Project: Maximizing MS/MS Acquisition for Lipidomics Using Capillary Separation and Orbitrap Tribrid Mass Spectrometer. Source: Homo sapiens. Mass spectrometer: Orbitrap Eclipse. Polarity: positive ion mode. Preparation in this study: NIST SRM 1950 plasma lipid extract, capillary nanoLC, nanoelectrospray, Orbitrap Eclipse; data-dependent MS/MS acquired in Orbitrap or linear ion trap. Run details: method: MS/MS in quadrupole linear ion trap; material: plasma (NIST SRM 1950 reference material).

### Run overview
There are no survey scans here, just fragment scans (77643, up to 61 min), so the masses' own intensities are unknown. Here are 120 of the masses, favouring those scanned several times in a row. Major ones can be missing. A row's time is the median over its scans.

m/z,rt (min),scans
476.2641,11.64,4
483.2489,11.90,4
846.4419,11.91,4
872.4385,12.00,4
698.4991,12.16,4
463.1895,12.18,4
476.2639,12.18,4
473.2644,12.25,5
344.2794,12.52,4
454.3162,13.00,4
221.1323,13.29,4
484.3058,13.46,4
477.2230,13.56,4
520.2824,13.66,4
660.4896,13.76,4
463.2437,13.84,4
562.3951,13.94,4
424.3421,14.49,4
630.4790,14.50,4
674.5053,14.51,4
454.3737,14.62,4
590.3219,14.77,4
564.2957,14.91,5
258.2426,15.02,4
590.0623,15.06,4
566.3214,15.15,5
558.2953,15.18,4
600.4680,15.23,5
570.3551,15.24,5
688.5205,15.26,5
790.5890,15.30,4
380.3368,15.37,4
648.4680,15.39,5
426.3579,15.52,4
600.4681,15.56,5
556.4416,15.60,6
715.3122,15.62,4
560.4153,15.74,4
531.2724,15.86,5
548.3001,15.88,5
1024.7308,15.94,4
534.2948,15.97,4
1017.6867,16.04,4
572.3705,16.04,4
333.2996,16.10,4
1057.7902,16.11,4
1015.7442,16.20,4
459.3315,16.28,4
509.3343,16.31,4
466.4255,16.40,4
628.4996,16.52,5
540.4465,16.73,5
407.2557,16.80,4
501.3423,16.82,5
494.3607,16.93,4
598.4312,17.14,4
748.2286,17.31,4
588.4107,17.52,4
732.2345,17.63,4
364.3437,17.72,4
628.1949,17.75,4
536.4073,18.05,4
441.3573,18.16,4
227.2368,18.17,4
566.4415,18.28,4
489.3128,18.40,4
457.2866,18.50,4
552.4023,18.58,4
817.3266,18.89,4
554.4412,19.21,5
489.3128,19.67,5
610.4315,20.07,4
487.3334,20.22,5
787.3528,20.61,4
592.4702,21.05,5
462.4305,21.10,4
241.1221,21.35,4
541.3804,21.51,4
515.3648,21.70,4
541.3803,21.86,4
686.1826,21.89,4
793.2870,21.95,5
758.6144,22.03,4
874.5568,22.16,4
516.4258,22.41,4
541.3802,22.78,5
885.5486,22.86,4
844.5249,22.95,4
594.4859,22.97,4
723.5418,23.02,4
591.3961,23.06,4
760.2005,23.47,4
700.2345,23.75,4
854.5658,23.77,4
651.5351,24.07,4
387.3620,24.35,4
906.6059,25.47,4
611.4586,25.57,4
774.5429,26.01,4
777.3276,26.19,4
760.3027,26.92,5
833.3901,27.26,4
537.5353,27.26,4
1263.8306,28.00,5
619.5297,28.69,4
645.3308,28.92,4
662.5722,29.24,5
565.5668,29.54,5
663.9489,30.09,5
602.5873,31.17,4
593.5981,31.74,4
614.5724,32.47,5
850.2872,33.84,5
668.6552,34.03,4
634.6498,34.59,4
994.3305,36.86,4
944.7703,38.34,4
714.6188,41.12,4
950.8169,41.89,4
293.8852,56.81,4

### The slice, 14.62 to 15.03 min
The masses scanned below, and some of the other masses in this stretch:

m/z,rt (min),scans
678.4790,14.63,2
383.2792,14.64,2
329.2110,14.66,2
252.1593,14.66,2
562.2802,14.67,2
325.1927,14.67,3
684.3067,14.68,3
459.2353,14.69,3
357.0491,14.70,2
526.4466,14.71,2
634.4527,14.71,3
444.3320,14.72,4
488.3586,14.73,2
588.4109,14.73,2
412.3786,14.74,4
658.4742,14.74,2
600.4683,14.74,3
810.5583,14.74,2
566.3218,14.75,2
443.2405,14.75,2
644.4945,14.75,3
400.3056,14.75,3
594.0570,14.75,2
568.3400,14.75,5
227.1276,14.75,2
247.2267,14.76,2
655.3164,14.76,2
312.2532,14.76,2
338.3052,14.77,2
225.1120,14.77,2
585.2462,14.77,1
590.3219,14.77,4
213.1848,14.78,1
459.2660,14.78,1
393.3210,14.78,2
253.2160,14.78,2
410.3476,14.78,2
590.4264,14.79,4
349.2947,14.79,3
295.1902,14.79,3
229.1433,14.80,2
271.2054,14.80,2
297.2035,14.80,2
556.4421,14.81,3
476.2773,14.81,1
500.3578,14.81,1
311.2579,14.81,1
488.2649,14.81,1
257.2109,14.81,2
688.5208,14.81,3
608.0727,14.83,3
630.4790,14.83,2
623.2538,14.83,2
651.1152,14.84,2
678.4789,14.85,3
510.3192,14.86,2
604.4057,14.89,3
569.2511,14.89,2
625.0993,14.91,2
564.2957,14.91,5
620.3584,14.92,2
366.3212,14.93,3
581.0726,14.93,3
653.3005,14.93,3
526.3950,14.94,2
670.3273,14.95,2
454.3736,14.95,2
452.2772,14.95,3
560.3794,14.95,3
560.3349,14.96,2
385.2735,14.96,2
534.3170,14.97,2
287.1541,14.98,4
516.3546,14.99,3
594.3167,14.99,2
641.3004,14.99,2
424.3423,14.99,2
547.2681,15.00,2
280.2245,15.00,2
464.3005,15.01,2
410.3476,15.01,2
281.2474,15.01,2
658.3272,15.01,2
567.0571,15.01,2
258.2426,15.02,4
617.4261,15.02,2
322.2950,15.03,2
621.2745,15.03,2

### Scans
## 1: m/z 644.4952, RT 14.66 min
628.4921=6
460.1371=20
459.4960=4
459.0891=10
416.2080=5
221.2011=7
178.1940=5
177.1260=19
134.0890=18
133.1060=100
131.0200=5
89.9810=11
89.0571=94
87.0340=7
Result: Ion formula probably C32H70NO11+. Much of the strong signal is not assigned to this ion.

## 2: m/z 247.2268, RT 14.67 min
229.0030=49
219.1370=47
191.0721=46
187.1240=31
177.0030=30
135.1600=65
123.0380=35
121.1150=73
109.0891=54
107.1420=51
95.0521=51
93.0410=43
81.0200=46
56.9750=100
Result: No annotation.

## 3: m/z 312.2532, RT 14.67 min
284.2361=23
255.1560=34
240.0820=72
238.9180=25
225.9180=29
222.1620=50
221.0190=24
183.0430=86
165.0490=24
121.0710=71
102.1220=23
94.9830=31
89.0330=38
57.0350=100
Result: Ion formula probably C18H34NO3+. Much of the strong signal is not assigned to this ion.

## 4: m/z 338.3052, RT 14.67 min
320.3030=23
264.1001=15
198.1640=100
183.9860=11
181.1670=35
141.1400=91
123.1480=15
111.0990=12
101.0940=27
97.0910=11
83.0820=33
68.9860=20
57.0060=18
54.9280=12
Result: Ion formula probably C21H40NO2+. A better scan would help confirm this.

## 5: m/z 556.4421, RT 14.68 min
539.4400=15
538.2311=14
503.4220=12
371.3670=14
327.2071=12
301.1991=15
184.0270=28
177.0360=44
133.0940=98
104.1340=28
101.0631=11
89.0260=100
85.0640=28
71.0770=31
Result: Ion formula probably C28H62NO9+. A better scan would help confirm this.

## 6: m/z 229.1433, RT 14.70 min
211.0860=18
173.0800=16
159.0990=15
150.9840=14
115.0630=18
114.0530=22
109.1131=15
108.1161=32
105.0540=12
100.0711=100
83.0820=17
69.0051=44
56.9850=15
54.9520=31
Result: Losses from the precursor: C4H8 to 173.0800.

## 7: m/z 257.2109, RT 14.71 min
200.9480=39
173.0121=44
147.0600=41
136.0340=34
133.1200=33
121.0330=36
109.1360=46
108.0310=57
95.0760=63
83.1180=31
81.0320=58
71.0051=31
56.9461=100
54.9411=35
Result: Ion formula probably C15H29O3+. Another ion of the same compound would help confirm this.

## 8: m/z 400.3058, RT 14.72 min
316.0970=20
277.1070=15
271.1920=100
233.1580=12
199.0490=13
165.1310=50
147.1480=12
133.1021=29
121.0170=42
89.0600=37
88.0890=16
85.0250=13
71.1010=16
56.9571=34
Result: Ion formula probably C22H42NO5+. A better scan would help confirm this.

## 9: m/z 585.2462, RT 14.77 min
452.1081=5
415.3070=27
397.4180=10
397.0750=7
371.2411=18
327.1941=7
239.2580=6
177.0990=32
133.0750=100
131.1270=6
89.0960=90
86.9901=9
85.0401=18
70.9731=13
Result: Unassigned.

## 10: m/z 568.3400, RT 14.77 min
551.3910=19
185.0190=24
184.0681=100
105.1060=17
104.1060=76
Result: Ion formula probably C30H51NO7P+. Much of the strong signal is not assigned to this ion.

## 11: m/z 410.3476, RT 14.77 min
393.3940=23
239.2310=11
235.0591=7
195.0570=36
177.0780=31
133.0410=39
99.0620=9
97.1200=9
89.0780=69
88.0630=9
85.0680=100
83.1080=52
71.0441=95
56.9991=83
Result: The ion is C21H48NO6+. A better scan would help confirm this. Much of the strong signal is not assigned to this ion.

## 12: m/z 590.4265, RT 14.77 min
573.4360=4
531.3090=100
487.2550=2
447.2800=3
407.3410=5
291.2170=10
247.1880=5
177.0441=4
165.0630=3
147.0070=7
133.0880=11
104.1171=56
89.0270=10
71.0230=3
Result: The ion is C31H60NO9+. A better scan would help confirm this. Much of the strong signal is not assigned to this ion.

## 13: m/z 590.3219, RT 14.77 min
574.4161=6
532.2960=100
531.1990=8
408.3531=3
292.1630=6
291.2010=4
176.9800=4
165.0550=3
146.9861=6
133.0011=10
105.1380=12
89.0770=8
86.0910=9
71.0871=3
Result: Ion formula probably C30H50NNaO7P+. A better scan would help confirm this.

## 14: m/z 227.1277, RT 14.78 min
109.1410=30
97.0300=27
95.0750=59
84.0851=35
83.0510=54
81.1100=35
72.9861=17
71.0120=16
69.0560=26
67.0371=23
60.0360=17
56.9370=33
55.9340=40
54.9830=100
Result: Ion formula probably C12H19O4+. Much of the strong signal is not assigned to this ion.

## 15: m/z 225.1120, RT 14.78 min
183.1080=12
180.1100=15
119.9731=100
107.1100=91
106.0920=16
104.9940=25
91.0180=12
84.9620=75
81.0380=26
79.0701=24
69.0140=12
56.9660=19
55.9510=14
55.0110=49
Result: The ion is C12H17O4+. A better scan would help confirm this. Much of the strong signal is not assigned to this ion.

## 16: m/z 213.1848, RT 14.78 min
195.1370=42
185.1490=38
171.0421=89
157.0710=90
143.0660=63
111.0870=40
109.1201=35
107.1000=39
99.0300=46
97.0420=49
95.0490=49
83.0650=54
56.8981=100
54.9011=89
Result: Ion formula probably C13H25O2+.

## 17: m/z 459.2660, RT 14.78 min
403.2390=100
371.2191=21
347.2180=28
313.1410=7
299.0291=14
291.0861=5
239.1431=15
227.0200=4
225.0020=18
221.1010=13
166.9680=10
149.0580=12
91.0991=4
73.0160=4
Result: Reads as siloxane background ion. A better scan would help confirm this.

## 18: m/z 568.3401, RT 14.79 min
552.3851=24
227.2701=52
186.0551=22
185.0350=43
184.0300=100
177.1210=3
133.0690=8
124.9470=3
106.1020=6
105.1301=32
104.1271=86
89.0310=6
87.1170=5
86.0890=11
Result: A weak lead: LPC 22:6, C30H50NO7P, [M+H]+. Much of the strong signal is not assigned to this ion.

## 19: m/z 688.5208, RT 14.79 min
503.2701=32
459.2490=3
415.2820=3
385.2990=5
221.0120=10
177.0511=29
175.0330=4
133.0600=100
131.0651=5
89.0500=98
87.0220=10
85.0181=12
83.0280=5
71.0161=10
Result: Ion formula probably C34H74NO12+. A better scan would help confirm this. Much of the strong signal is not assigned to this ion.

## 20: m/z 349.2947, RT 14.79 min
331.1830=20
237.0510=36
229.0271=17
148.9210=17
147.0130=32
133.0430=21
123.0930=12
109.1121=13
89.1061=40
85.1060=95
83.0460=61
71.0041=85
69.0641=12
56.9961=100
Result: The ion is C19H41O5+. A better scan would help confirm this. Much of the strong signal is not assigned to this ion.

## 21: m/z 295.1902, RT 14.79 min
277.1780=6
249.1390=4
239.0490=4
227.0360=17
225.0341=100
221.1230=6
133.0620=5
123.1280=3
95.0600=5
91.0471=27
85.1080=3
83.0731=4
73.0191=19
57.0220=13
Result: Reads as siloxane background ion. A better scan would help confirm this.

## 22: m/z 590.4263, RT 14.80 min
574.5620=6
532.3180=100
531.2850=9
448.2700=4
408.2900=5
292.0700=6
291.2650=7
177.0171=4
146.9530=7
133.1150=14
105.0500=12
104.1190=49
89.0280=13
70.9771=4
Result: The ion is C31H60NO9+. A better scan would help confirm this. Much of the strong signal is not assigned to this ion.

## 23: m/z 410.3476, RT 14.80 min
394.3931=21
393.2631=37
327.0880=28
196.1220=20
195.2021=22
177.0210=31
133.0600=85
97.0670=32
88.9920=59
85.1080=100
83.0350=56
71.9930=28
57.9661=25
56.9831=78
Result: The ion is C21H48NO6+. A better scan would help confirm this. Much of the strong signal is not assigned to this ion.

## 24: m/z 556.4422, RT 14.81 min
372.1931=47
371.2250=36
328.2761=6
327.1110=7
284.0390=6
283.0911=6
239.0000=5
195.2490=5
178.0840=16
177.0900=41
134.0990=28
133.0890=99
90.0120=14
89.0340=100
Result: The ion is C28H62NO9+.

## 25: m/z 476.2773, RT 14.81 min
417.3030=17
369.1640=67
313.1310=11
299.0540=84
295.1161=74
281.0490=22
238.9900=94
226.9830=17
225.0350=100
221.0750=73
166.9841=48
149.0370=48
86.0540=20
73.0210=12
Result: Reads as siloxane background ion. A better scan would help confirm this.

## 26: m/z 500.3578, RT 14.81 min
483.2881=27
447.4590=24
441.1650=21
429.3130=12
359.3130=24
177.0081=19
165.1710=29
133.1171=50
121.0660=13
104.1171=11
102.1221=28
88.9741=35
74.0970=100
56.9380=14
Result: Ion formula probably C27H50NO7+. Much of the strong signal is not assigned to this ion.

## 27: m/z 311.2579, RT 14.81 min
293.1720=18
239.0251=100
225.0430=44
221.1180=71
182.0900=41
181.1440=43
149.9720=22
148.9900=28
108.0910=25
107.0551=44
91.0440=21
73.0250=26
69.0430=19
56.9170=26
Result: Unassigned.

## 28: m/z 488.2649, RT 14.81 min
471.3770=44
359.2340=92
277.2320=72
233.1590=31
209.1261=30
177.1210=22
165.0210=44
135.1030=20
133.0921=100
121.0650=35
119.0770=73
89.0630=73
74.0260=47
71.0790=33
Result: Unknown.

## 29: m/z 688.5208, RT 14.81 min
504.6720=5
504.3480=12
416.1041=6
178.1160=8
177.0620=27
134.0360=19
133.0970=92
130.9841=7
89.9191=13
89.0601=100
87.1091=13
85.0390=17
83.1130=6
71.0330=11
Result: Ion formula probably C34H74NO12+. A better scan would help confirm this.

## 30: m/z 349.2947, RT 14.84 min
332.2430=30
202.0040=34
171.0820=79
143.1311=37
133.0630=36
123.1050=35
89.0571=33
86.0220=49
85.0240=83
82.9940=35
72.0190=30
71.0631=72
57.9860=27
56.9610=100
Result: The ion is C19H41O5+. A better scan would help confirm this. Much of the strong signal is not assigned to this ion.

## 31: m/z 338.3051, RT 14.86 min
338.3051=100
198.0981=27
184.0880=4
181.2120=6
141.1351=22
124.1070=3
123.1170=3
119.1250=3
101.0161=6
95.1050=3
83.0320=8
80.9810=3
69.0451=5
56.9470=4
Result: The ion is C21H40NO2+. A better scan would help confirm this.

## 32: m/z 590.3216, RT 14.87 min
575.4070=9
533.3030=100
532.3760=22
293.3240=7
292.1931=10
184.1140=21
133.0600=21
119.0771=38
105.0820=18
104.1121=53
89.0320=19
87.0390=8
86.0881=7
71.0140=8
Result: Ion formula probably C30H50NNaO7P+. A better scan would help confirm this. Much of the strong signal is not assigned to this ion.

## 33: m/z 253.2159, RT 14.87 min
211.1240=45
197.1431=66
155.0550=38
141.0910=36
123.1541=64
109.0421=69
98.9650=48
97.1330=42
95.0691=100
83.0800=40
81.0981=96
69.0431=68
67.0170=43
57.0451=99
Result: No confident match or formula.

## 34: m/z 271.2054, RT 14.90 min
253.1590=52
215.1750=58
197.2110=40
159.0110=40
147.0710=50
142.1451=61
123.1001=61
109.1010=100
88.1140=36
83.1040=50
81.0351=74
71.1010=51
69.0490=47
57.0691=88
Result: Ion formula probably C19H27O+. Much of the strong signal is not assigned to this ion.

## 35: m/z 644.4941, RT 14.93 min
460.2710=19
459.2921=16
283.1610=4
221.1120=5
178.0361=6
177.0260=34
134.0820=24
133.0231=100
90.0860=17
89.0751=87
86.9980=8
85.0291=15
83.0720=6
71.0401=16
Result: The ion is C32H70NO11+. A better scan would help confirm this. Much of the strong signal is not assigned to this ion.

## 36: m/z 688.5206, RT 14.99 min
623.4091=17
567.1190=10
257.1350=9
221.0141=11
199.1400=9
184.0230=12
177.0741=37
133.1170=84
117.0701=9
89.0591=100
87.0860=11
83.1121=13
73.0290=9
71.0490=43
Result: Ion formula probably C34H74NO12+.
Peaks:
  71.0490: C4H7O+
  73.0290: C3H5O2+
  89.0591: C4H9O2+
  117.0701: C9H9+
  184.0230: C7H6NO5+

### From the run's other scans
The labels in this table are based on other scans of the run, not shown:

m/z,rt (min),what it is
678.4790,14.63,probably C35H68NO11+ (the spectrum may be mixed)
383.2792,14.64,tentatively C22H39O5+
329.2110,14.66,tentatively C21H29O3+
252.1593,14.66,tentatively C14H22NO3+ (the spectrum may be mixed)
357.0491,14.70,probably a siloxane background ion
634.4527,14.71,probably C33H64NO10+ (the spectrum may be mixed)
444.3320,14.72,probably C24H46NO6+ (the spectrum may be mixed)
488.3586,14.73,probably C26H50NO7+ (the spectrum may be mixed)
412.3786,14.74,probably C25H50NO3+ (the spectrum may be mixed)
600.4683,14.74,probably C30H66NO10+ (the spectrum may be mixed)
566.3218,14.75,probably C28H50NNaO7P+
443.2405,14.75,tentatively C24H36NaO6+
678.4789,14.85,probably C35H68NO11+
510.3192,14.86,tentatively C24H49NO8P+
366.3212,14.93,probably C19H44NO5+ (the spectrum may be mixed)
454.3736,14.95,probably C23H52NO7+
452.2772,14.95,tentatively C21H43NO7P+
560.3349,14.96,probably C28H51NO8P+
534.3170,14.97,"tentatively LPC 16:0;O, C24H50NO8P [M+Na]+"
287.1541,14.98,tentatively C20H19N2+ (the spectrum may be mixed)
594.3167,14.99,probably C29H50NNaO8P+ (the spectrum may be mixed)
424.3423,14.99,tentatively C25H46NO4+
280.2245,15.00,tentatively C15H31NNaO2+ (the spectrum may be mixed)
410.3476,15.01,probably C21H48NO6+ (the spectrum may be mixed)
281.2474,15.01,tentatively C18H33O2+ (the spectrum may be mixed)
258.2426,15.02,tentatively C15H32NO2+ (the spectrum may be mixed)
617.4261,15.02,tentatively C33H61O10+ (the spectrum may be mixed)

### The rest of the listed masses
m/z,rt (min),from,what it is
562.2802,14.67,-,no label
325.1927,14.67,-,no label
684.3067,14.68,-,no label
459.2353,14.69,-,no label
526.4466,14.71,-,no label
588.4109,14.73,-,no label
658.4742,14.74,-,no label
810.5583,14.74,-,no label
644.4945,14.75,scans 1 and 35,tentatively C32H70NO11+ (the spectrum may be mixed)
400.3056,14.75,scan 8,tentatively C22H42NO5+
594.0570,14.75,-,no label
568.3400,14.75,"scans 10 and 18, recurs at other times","tentatively LPC 22:6, C30H50NO7P [M+H]+ (the spectrum may be mixed) (perhaps background, or a peak's tail)"
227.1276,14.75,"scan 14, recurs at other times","tentatively C12H19O4+ (the spectrum may be mixed) (perhaps background, or a peak's tail)"
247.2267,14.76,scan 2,no label
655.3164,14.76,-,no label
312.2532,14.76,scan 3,tentatively C18H34NO3+ (the spectrum may be mixed)
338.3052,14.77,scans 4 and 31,tentatively C21H40NO2+
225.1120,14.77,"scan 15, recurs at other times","probably C12H17O4+ (the spectrum may be mixed) (perhaps background, or a peak's tail)"
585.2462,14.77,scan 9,no label
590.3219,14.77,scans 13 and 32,tentatively C30H50NNaO7P+
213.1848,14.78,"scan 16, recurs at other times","tentatively C13H25O2+ (perhaps background, or a peak's tail)"
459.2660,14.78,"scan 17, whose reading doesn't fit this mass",no label
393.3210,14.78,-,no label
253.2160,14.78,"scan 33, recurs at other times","no label (perhaps background, or a peak's tail)"
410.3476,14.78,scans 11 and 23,probably C21H48NO6+ (the spectrum may be mixed)
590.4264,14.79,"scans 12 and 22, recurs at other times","probably C31H60NO9+ (the spectrum may be mixed) (perhaps background, or a peak's tail)"
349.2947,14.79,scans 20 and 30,probably C19H41O5+ (the spectrum may be mixed)
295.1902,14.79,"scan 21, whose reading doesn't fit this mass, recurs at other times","no label (perhaps background, or a peak's tail)"
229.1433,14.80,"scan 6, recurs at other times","no label (perhaps background, or a peak's tail)"
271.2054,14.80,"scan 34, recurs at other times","tentatively C19H27O+ (the spectrum may be mixed) (perhaps background, or a peak's tail)"
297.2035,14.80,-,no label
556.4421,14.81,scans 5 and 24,tentatively C28H62NO9+
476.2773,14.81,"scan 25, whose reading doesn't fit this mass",no label
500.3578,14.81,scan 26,tentatively C27H50NO7+ (the spectrum may be mixed)
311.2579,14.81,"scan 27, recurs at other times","no label (perhaps background, or a peak's tail)"
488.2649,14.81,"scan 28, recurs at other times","no label (perhaps background, or a peak's tail)"
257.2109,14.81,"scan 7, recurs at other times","tentatively C15H29O3+ (perhaps background, or a peak's tail)"
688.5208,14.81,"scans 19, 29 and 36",tentatively C34H74NO12+ (the spectrum may be mixed)
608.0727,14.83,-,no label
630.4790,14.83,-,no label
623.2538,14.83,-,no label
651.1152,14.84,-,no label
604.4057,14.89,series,"probably an ethoxylated polymer, in a series with steps of C2H4O"
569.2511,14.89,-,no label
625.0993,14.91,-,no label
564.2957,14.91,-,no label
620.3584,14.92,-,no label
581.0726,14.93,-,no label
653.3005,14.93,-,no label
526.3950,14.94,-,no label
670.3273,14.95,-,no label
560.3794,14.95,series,"probably an ethoxylated polymer, in a series with steps of C2H4O"
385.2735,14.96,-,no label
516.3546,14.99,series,"probably an ethoxylated polymer, in a series with steps of C2H4O"
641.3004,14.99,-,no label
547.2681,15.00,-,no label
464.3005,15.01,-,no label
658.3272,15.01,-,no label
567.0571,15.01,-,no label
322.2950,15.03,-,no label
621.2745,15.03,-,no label